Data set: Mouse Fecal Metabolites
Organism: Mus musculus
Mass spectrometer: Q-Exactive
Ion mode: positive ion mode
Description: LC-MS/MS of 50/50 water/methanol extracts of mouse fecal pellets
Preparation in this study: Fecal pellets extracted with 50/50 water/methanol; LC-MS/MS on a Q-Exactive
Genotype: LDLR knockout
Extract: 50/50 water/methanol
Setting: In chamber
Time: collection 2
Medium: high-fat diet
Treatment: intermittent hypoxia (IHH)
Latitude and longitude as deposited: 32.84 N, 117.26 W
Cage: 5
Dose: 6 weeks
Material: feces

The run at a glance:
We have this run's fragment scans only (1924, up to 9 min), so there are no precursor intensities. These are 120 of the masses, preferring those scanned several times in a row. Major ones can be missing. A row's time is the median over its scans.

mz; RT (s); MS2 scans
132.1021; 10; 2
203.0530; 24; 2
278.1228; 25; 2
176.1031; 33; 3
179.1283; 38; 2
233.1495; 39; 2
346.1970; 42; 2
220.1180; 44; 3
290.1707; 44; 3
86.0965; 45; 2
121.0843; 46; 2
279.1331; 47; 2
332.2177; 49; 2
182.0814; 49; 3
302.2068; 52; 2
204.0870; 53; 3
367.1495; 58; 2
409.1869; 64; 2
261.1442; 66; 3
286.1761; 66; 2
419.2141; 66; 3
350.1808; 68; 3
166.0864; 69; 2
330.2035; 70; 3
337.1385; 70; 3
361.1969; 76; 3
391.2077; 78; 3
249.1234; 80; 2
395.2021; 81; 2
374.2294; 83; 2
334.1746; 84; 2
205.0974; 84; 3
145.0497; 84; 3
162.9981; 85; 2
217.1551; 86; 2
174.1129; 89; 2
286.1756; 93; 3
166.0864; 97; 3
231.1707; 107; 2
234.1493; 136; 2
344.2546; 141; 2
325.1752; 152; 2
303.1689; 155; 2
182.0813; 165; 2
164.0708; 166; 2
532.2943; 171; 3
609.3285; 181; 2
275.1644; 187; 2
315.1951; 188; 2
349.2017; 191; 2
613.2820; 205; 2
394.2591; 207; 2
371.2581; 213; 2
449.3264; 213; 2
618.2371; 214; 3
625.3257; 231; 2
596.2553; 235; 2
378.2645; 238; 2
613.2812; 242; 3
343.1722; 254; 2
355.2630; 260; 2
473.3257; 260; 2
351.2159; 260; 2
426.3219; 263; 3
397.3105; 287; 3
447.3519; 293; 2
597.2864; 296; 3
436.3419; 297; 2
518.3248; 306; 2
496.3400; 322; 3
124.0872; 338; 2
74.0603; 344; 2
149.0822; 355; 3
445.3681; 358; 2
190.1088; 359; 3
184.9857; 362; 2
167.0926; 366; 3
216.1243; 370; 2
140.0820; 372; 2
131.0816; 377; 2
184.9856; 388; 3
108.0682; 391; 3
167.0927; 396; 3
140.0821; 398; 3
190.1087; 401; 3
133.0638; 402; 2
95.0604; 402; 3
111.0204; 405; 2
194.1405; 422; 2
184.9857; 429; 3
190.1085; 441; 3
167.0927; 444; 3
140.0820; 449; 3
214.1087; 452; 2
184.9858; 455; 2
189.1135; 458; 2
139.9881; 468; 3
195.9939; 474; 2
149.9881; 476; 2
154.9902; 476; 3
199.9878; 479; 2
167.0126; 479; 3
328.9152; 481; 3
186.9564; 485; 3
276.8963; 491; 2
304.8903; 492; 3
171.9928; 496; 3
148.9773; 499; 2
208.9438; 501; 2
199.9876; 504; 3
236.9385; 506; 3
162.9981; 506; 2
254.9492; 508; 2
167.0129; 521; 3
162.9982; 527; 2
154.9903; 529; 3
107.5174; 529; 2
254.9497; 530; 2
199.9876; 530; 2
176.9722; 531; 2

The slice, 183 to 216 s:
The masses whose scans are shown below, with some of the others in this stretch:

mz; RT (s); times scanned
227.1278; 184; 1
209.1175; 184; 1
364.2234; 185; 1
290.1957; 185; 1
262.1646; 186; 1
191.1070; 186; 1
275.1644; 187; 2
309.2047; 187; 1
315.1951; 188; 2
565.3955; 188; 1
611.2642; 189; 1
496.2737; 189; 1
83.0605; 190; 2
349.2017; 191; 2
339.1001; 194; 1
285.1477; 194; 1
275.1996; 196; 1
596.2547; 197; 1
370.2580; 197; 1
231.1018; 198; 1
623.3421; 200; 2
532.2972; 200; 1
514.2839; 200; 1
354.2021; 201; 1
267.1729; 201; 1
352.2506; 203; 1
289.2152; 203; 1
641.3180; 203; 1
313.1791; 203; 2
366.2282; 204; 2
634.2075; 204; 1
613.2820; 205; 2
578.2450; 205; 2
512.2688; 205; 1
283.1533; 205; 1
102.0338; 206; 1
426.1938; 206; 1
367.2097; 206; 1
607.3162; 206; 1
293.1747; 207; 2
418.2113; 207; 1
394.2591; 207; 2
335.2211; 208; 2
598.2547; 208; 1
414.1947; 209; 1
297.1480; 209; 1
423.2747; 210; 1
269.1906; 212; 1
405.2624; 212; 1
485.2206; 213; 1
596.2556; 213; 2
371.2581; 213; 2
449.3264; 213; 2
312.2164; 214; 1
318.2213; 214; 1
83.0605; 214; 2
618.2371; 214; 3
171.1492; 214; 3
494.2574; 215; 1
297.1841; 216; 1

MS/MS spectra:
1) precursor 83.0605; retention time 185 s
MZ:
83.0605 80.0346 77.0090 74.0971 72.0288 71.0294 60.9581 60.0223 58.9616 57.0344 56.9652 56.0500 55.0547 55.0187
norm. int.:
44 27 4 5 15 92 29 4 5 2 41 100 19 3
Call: Ion formula C4H7N2+; adduct and structure open. A better scan would help confirm this. Much of the strong signal is not assigned to this ion.

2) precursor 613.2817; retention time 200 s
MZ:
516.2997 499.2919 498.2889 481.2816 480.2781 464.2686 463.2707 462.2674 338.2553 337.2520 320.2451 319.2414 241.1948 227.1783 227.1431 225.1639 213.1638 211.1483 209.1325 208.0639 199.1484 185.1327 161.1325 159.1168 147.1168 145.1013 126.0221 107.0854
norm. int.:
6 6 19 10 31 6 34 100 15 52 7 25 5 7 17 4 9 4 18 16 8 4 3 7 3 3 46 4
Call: Tentatively 3-Sulfocholyltaurine, CC(CCC(=O)NCCS(=O)(=O)O)C1CCC2C3C(O)CC4CC(OS(=O)(=O)O)CCC4(C)C3CC(O)C12C or a related isomer (C26H45NO10S2, [M+NH4]+).
Peak formulas, by exact mass: 516.2997 C26H46NO7S+ loss of H3NO3S; 498.2889 C23H48NO6S2+; 464.2686 C22H42NO7S+; 462.2674 C22H40NO9+; 241.1948 C18H25+; 227.1783 C17H23+; 227.1431 C16H19O+; 213.1638 C16H21+; 211.1483 C16H19+; 208.0639 C7H14NO4S+; 199.1484 C15H19+; 185.1327 C14H17+; 159.1168 C12H15+; 126.0221 C2H8NO3S+; 107.0854 C8H11+
Candidates for C26H45NO10S2 [M+NH4]+, with the chance of each: 3-Sulfocholyltaurine, CC(CCC(=O)NCCS(=O)(=O)O)C1CCC2C3C(O)CC4CC(OS(=O)(=O)O)CCC4(C)C3CC(O)C12C, p=0.28; CC(CCC(=O)NCCS(=O)(=O)O)C1CCC2C3C(OS(=O)(=O)O)CC4CC(O)CCC4(C)C3CC(O)C12C, p=0.14; CC(CCC(=O)NCCS(=O)(=O)O)C1CCC2C3C(O)CC4CC(O)CCC4(C)C3CC(OS(=O)(=O)O)C12C (in silico), p=0.03; other, p=0.55

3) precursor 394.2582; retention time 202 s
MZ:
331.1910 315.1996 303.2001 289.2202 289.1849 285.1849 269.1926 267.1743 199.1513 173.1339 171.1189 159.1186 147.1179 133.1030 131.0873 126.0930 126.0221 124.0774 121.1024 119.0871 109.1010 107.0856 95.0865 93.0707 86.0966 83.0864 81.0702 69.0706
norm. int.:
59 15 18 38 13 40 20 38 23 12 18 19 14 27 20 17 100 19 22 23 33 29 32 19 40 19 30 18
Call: Ion formula C22H36NO5+; adduct and structure open. A better scan would help confirm this.
Peak formulas, by exact mass: 331.1910 C20H27O4+; 303.2001 C22H25N+•; 285.1849 C19H25O2+; 267.1743 C19H23O+; 147.1179 C11H15+; 121.1024 C9H13+; 109.1010 C8H13+; 107.0856 C8H11+; 95.0865 C7H11+; 93.0707 C7H9+; 83.0864 C6H11+; 81.0702 C6H9+; 69.0706 C5H9+

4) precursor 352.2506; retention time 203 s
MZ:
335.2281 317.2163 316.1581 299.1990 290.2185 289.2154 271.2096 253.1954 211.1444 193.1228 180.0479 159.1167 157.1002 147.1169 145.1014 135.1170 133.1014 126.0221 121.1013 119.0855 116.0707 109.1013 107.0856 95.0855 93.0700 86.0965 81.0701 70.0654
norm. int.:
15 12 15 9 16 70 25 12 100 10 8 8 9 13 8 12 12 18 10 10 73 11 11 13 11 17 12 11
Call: Ion formula probably C20H34NO4+.
Peak formulas, by exact mass: 299.1990 C20H27O2+ loss of 2 H2O + NH3; 289.2154 C19H29O2+ loss of CH5NO2; 253.1954 C19H25+; 193.1228 C12H17O2+; 159.1167 C12H15+; 157.1002 C12H13+; 147.1169 C11H15+; 145.1014 C11H13+; 135.1170 C10H15+; 133.1014 C10H13+; 121.1013 C9H13+; 119.0855 C9H11+; 109.1013 C8H13+; 107.0856 C8H11+; 95.0855 C7H11+; 93.0700 C7H9+; 81.0701 C6H9+

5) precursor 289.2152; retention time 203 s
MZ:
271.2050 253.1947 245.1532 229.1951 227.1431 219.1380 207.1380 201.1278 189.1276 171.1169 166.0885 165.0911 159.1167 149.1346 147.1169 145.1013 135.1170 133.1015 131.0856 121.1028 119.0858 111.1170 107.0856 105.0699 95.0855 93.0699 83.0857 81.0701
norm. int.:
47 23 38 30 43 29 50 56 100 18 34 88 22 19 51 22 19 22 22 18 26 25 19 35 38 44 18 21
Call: Ion formula probably C19H29O2+. A better scan would help confirm this.
Peak formulas, by exact mass: 271.2050 C19H27O+ loss of H2O; 253.1947 C19H25+ loss of 2 H2O; 245.1532 C16H21O2+ loss of C3H8; 229.1951 C17H25+ loss of C2H4O2; 227.1431 C16H19O+; 219.1380 C14H19O2+ loss of C5H10; 207.1380 C13H19O2+ loss of C6H10; 201.1278 C14H17O+ loss of C5H12O; 189.1276 C13H17O+; 171.1169 C13H15+; 165.0911 C10H13O2+; 159.1167 C12H15+; 147.1169 C11H15+; 145.1013 C11H13+; 135.1170 C10H15+; 133.1015 C10H13+; 131.0856 C10H11+; 119.0858 C9H11+; 111.1170 C8H15+; 107.0856 C8H11+; 105.0699 C8H9+; 95.0855 C7H11+; 93.0699 C7H9+; 83.0857 C6H11+; 81.0701 C6H9+

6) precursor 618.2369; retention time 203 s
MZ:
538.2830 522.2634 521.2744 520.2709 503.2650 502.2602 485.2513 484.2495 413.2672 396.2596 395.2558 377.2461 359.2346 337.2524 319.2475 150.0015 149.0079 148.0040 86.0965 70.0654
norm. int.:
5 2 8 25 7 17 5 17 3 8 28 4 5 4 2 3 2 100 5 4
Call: Tentatively 3-Sulfocholyltaurine, CC(CCC(=O)NCCS(=O)(=O)O)C1CCC2C3C(O)CC4CC(OS(=O)(=O)O)CCC4(C)C3CC(O)C12C or a related isomer (C26H45NO10S2, [M+Na]+). Class: Steroids and steroid derivatives.
Peak formulas, by exact mass: 538.2830 C26H45NNaO7S+ loss of SO3; 520.2709 C26H43NNaO6S+ loss of H2O4S; 86.0965 C5H12N+
Candidates for C26H45NO10S2 [M+Na]+, with the chance of each: 3-Sulfocholyltaurine, CC(CCC(=O)NCCS(=O)(=O)O)C1CCC2C3C(O)CC4CC(OS(=O)(=O)O)CCC4(C)C3CC(O)C12C, p=0.14; CC(CCC(=O)NCCS(=O)(=O)O)C1CCC2C3C(OS(=O)(=O)O)CC4CC(O)CCC4(C)C3CC(O)C12C, p=0.09; CC(CCC(=O)NCCS(=O)(=O)O)C1CCC2C3C(OS(=O)(=O)O)C(O)C4CC(O)CCC4(C)C3CCC12C, p=0.07; other, p=0.70

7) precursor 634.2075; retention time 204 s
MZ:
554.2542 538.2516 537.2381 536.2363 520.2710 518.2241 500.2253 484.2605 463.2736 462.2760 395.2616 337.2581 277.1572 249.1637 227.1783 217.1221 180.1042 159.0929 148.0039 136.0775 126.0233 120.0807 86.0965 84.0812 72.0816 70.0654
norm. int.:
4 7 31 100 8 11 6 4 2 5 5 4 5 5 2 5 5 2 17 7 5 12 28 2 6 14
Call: Comes out with scan 2, and together they fit one molecule, C26H45NO10S2, as [M+NH4]+ there and [M+K]+ here. From this scan alone: Small ions: 120.0807 C8H10N+, 86.0965 C5H12N+, 72.0816 C4H10N+, 70.0654 C4H8N+.

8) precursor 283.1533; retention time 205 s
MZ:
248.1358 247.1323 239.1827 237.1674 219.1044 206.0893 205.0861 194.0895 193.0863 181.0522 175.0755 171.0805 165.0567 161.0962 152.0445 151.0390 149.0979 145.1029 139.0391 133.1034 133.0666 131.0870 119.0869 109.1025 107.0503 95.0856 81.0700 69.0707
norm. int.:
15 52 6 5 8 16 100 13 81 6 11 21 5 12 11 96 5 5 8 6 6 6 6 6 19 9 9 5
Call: C15H23O5+; most likely C15H22O5 as [M+H]+. No structure assigned.
Peak formulas, by exact mass: 247.1323 C15H19O3+ loss of 2 H2O; 205.0861 C12H13O3+; 193.0863 C11H13O3+ loss of C4H10O2; 171.0805 C12H11O+; 161.0962 C11H13O+; 151.0390 C8H7O3+; 139.0391 C7H7O3+; 107.0503 C7H7O+; 95.0856 C7H11+; 81.0700 C6H9+; 69.0707 C5H9+

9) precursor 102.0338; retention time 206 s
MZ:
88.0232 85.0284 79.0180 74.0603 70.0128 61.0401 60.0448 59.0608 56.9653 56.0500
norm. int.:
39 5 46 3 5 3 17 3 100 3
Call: Unknown.

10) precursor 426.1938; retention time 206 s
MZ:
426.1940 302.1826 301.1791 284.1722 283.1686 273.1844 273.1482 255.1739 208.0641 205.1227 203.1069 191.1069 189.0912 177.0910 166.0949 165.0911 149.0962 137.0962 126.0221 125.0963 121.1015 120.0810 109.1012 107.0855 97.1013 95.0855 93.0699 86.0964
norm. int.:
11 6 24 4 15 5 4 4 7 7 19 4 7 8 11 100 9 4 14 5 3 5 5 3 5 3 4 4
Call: C21H32NO6S+; most likely C21H31NO6S as [M+H]+. No structure assigned.
Peak formulas, by exact mass: 426.1940 C21H32NO6S+ (precursor); 301.1791 C19H25O3+; 283.1686 C19H23O2+; 273.1844 C18H25O2+; 273.1482 C17H21O3+; 208.0641 C7H14NO4S+; 205.1227 C13H17O2+; 203.1069 C13H15O2+; 189.0912 C12H13O2+; 177.0910 C11H13O2+; 165.0911 C10H13O2+; 149.0962 C10H13O+; 126.0221 C2H8NO3S+; 125.0963 C8H13O+; 120.0810 C8H10N+; 109.1012 C8H13+; 97.1013 C7H13+

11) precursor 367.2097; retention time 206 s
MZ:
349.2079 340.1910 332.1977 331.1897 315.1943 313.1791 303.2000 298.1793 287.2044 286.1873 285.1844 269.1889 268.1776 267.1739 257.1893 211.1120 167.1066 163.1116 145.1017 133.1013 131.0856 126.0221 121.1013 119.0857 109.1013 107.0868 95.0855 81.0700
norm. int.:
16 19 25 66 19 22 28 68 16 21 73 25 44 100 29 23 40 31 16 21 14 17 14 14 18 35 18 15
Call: Losses from the precursor: 2 H2O to 331.1897, 3 H2O to 313.1791. Small ions: 145.1017 C11H13+, 133.1013 C10H13+, 131.0856 C10H11+, 121.1013 C9H13+, 119.0857 C9H11+, 109.1013 C8H13+, 95.0855 C7H11+, 81.0700 C6H9+.

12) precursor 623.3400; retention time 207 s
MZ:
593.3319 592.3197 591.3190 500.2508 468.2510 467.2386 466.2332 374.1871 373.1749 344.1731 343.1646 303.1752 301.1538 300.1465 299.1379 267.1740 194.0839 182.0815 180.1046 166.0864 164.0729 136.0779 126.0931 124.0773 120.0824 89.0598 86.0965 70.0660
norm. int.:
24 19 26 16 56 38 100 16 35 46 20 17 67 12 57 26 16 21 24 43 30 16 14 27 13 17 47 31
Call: Ion formula probably C34H47N4O7+. A better scan would help confirm this.
Peak formulas, by exact mass: 593.3319 C33H45N4O6+ loss of CH2O; 591.3190 C33H43N4O6+ loss of CH4O; 500.2508 C27H36N2O7+•; 466.2332 C26H32N3O5+; 374.1871 C23H24N3O2+; 373.1749 C20H25N2O5+; 344.1731 C19H24N2O4+•; 343.1646 C19H23N2O4+; 303.1752 C22H23O+; 301.1538 C17H21N2O3+; 300.1465 C17H20N2O3+•; 299.1379 C17H19N2O3+; 267.1740 C19H23O+; 194.0839 C13H10N2+•; 182.0815 C9H12NO3+; 166.0864 C9H12NO2+; 86.0965 C5H12N+; 70.0660 C4H8N+

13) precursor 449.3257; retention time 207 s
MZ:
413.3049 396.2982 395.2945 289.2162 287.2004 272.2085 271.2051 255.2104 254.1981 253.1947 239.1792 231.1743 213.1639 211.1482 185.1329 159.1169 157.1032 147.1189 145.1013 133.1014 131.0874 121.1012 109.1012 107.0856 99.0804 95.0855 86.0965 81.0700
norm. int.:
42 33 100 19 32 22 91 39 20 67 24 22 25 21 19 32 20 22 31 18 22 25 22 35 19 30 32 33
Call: Losses from the precursor: 2 H2O to 413.3049, 3 H2O to 395.2945. Small ions: 159.1169 C12H15+, 145.1013 C11H13+, 133.1014 C10H13+, 121.1012 C9H13+, 109.1012 C8H13+, 107.0856 C8H11+, 95.0855 C7H11+, 86.0965 C5H12N+, 81.0700 C6H9+.

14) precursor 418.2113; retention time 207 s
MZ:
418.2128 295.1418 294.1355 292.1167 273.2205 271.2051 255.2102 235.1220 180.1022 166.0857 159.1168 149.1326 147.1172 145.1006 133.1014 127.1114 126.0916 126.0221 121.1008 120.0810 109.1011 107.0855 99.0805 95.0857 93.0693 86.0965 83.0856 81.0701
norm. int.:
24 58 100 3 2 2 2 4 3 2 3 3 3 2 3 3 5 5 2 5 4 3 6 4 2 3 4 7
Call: Small ions: 120.0810 C8H10N+, 81.0701 C6H9+.

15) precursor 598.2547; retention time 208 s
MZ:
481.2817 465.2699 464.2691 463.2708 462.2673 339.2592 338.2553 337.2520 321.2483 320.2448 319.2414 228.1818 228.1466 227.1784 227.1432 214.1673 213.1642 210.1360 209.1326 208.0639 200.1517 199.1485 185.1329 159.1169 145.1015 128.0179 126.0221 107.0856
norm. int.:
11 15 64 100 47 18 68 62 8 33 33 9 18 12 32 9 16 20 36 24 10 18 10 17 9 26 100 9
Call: Small ions: 159.1169 C12H15+, 145.1015 C11H13+, 107.0856 C8H11+.

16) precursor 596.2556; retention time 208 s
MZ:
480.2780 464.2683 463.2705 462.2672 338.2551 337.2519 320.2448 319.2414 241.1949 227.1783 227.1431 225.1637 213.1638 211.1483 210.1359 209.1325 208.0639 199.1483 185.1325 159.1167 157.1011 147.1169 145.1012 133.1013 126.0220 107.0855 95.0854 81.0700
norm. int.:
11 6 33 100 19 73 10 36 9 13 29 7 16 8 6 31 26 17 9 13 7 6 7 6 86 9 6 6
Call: Elutes with scan 6, and together they fit one molecule, C26H45NO10S2, as [M+Na]+ there and [M+H]+ here. Tentatively 3-Sulfocholyltaurine, CC(CCC(=O)NCCS(=O)(=O)O)C1CCC2C3C(O)CC4CC(OS(=O)(=O)O)CCC4(C)C3CC(O)C12C or a related isomer (C26H45NO10S2, [M+H]+).
Peak formulas, by exact mass: 480.2780 C22H42NO10+; 464.2683 C22H42NO7S+; 462.2672 C22H40NO9+; 337.2519 C24H33O+; 319.2414 C24H31+; 241.1949 C18H25+; 227.1783 C17H23+; 227.1431 C16H19O+; 225.1637 C17H21+; 213.1638 C16H21+; 211.1483 C16H19+; 209.1325 C16H17+; 208.0639 C7H14NO4S+; 199.1483 C15H19+; 185.1325 C14H17+; 159.1167 C12H15+; 157.1011 C12H13+; 147.1169 C11H15+; 145.1012 C11H13+; 133.1013 C10H13+; 126.0220 C2H8NO3S+; 107.0855 C8H11+; 95.0854 C7H11+; 81.0700 C6H9+
Candidates for C26H45NO10S2 [M+H]+, with the chance of each: 3-Sulfocholyltaurine, CC(CCC(=O)NCCS(=O)(=O)O)C1CCC2C3C(O)CC4CC(OS(=O)(=O)O)CCC4(C)C3CC(O)C12C, p=0.40; CC(CCC(=O)NCCS(=O)(=O)O)C1CCC2C3C(OS(=O)(=O)O)CC4CC(O)CCC4(C)C3CC(O)C12C, p=0.13; CC(CCC(=O)NCCS(=O)(=O)O)C1CCC2C3C(OS(=O)(=O)O)C(O)C4CC(O)CCC4(C)C3CCC12C, p=0.06; other, p=0.41

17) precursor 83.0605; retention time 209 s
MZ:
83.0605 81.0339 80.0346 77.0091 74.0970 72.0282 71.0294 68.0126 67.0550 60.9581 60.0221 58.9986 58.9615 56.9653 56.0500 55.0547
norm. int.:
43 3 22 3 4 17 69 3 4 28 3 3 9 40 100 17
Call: Ion formula C4H7N2+; adduct and structure open. A better scan would help confirm this. Much of the strong signal is not assigned to this ion.

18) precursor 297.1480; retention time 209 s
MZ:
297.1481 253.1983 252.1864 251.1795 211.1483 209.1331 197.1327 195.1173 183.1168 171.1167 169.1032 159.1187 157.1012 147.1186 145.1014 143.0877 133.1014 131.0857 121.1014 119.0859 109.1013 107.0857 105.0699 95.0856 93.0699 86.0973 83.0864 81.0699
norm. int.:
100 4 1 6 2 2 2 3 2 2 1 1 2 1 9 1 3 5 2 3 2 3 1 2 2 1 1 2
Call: Losses from the precursor: C3H2O3 to 211.1483. Small ions: 171.1167 C13H15+, 157.1012 C12H13+, 145.1014 C11H13+, 133.1014 C10H13+, 131.0857 C10H11+, 121.1014 C9H13+, 119.0859 C9H11+, 109.1013 C8H13+, 107.0857 C8H11+, 105.0699 C8H9+, 95.0856 C7H11+, 93.0699 C7H9+, 86.0973 C5H12N+, 83.0864 C6H11+, 81.0699 C6H9+.

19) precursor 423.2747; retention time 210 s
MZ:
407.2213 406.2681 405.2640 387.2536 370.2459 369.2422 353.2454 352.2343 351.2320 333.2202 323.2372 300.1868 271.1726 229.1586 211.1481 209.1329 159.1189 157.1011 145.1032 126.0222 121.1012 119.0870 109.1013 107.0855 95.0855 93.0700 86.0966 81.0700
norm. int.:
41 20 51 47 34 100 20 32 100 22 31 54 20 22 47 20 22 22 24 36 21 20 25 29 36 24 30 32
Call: Losses from the precursor: H2O to 405.2640, 2 H2O to 387.2536, 3 H2O to 369.2422. Small ions: 157.1011 C12H13+, 121.1012 C9H13+, 109.1013 C8H13+, 107.0855 C8H11+, 95.0855 C7H11+, 93.0700 C7H9+, 86.0966 C5H12N+, 81.0700 C6H9+. Ranked ion formulas (unconfirmed): C25H35N4O2+, score 0.19.

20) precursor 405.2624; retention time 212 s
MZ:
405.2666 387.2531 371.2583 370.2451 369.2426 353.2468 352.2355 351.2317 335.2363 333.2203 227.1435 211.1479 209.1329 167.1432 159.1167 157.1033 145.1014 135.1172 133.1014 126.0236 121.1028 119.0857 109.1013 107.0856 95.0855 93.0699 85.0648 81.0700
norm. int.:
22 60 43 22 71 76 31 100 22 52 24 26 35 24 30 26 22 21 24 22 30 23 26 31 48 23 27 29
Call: Losses from the precursor: H2O to 387.2531, 2 H2O to 369.2426, 3 H2O to 351.2317. Small ions: 159.1167 C12H15+, 145.1014 C11H13+, 135.1172 C10H15+, 133.1014 C10H13+, 119.0857 C9H11+, 109.1013 C8H13+, 107.0856 C8H11+, 95.0855 C7H11+, 93.0699 C7H9+, 81.0700 C6H9+.

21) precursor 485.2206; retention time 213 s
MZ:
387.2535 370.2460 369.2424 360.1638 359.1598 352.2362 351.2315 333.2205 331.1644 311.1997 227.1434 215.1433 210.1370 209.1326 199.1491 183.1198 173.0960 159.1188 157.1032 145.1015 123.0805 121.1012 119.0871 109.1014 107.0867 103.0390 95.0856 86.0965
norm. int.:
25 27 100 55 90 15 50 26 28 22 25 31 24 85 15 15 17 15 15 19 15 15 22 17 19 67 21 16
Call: Small ions: 145.1015 C11H13+, 121.1012 C9H13+, 109.1014 C8H13+, 103.0390 C4H7O3+, 95.0856 C7H11+, 86.0965 C5H12N+.

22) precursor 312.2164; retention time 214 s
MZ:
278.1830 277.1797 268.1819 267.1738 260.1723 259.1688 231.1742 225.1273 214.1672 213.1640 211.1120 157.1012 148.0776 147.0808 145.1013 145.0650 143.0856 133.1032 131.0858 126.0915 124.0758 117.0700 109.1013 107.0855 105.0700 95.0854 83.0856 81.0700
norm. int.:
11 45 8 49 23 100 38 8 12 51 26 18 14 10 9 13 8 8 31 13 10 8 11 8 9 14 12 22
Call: C17H30NO4+; most likely C17H26O4 as [M+NH4]+. No structure assigned.
Peak formulas, by exact mass: 277.1797 C17H25O3+ loss of H2O + NH3; 259.1688 C17H23O2+ loss of 2 H2O + NH3; 231.1742 C16H23O+; 213.1640 C16H21+; 157.1012 C12H13+; 147.0808 C10H11O+; 145.1013 C11H13+; 145.0650 C10H9O+; 143.0856 C11H11+; 131.0858 C10H11+; 117.0700 C9H9+; 109.1013 C8H13+; 107.0855 C8H11+; 105.0700 C8H9+; 95.0854 C7H11+; 83.0856 C6H11+; 81.0700 C6H9+

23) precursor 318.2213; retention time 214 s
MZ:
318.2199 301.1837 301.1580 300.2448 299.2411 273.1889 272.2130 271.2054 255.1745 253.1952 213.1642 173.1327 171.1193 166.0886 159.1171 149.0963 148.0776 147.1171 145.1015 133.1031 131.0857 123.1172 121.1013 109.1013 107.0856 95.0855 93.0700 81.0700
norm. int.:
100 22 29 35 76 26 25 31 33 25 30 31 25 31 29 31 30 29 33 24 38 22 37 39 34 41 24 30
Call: Small ions: 173.1327 C13H17+, 159.1171 C12H15+, 147.1171 C11H15+, 145.1015 C11H13+, 131.0857 C10H11+, 123.1172 C9H15+, 121.1013 C9H13+, 109.1013 C8H13+, 107.0856 C8H11+, 95.0855 C7H11+, 93.0700 C7H9+, 81.0700 C6H9+.

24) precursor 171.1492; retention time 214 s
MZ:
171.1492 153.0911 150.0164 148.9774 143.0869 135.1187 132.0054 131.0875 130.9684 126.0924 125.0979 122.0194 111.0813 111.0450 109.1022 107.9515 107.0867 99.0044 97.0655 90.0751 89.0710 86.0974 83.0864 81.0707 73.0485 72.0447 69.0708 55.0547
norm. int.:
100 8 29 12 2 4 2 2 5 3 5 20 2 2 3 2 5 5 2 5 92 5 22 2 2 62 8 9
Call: Tentatively 3-Cyclohexyl-1,1-dimethylurea, CN(C)C(=O)NC1CCCCC1 (C9H18N2O, [M+H]+).
Peak formulas, by exact mass: 171.1492 C9H19N2O+ (precursor); 107.0867 C8H11+; 89.0710 C3H9N2O+ loss of C6H10; 86.0974 C5H12N+ loss of C4H7NO; 83.0864 C6H11+ loss of C3H8N2O; 72.0447 C3H6NO+ loss of C6H13N; 69.0708 C5H9+; 55.0547 C4H7+
Candidates for C9H18N2O [M+H]+, with the chance of each: 3-Cyclohexyl-1,1-dimethylurea, CN(C)C(=O)NC1CCCCC1, p=0.62; other, p=0.38

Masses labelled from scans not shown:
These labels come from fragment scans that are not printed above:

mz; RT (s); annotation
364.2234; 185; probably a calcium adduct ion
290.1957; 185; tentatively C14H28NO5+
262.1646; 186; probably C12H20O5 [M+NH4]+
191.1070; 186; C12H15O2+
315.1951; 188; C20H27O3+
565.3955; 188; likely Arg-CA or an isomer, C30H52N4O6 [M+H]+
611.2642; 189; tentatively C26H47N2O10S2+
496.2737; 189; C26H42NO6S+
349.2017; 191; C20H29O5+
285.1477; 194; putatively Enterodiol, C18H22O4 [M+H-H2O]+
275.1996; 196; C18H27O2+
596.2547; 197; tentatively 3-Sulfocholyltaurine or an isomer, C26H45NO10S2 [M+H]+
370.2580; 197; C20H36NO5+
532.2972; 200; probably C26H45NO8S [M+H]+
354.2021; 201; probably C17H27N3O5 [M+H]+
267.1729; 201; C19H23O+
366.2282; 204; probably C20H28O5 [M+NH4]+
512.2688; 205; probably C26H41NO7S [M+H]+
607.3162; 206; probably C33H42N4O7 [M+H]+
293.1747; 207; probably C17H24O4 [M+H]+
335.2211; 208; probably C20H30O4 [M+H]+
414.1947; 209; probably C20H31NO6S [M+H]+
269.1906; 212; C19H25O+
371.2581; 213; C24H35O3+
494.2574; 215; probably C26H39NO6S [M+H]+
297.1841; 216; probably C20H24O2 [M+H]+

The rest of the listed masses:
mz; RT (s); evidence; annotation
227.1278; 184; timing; probably [M+H-H2O]+ of the molecule that gives 262.1646 (C12H20O5)
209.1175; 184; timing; probably [M+H-2H2O]+ of the molecule that gives 262.1646 (C12H20O5)
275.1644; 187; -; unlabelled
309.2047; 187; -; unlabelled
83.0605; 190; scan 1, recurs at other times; probably C4H7N2+ (the spectrum may be mixed) (perhaps background, or a peak's tail)
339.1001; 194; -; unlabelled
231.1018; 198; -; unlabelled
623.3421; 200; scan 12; tentatively C34H47N4O7+
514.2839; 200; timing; probably [M+H-H2O]+ of the molecule that gives 532.2972 (C26H45NO8S)
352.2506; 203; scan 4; tentatively C20H34NO4+
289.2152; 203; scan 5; tentatively C19H29O2+
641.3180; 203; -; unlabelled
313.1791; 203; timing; probably [M+H-2H2O]+ of the molecule that gives 366.2282 (C20H28O5)
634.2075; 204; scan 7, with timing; probably [M+K]+ of the molecule that gives 613.2820 (tentatively 3-Sulfocholyltaurine or an isomer)
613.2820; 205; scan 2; tentatively 3-Sulfocholyltaurine or an isomer, C26H45NO10S2 [M+NH4]+
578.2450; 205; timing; probably [M+H-H2O]+ of the molecule that gives 613.2820 (tentatively 3-Sulfocholyltaurine or an isomer)
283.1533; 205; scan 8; probably C15H22O5 [M+H]+
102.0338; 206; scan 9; unlabelled
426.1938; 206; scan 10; probably C21H31NO6S [M+H]+
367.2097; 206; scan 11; unlabelled
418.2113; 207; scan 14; unlabelled
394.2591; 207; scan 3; probably C22H36NO5+
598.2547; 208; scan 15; unlabelled
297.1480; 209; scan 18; unlabelled
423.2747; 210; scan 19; unlabelled
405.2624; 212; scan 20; unlabelled
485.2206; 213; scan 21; unlabelled
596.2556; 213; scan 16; tentatively 3-Sulfocholyltaurine or an isomer, C26H45NO10S2 [M+H]+
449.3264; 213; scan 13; unlabelled
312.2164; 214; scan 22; probably C17H26O4 [M+NH4]+
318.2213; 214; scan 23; unlabelled
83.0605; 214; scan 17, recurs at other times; probably C4H7N2+ (the spectrum may be mixed) (perhaps background, or a peak's tail)
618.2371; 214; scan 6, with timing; probably [M+Na]+ of the molecule that gives 596.2556 (tentatively 3-Sulfocholyltaurine or an isomer)
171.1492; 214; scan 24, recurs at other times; tentatively 3-Cyclohexyl-1,1-dimethylurea, C9H18N2O [M+H]+ (perhaps background, or a peak's tail)

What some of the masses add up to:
- At 186 s, 3 masses probably come from one molecule, C12H20O5: 262.1646 [M+NH4]+, 227.1278 [M+H-H2O]+ and 209.1175 [M+H-2H2O]+.
- At 200 s, 2 masses probably come from one molecule, C26H45NO8S: 532.2972 [M+H]+ and 514.2839 [M+H-H2O]+.
- At 204 s, 2 masses probably come from one molecule, C20H28O5: 366.2282 [M+NH4]+ and 313.1791 [M+H-2H2O]+.
- At 205 s, 3 masses probably come from one molecule, tentatively 3-Sulfocholyltaurine or an isomer (C26H45NO10S2): 613.2820 [M+NH4]+, 634.2075 [M+K]+ and 578.2450 [M+H-H2O]+.
- At 213 s, 2 masses probably come from one molecule, tentatively 3-Sulfocholyltaurine or an isomer (C26H45NO10S2): 596.2556 [M+H]+ and 618.2371 [M+Na]+.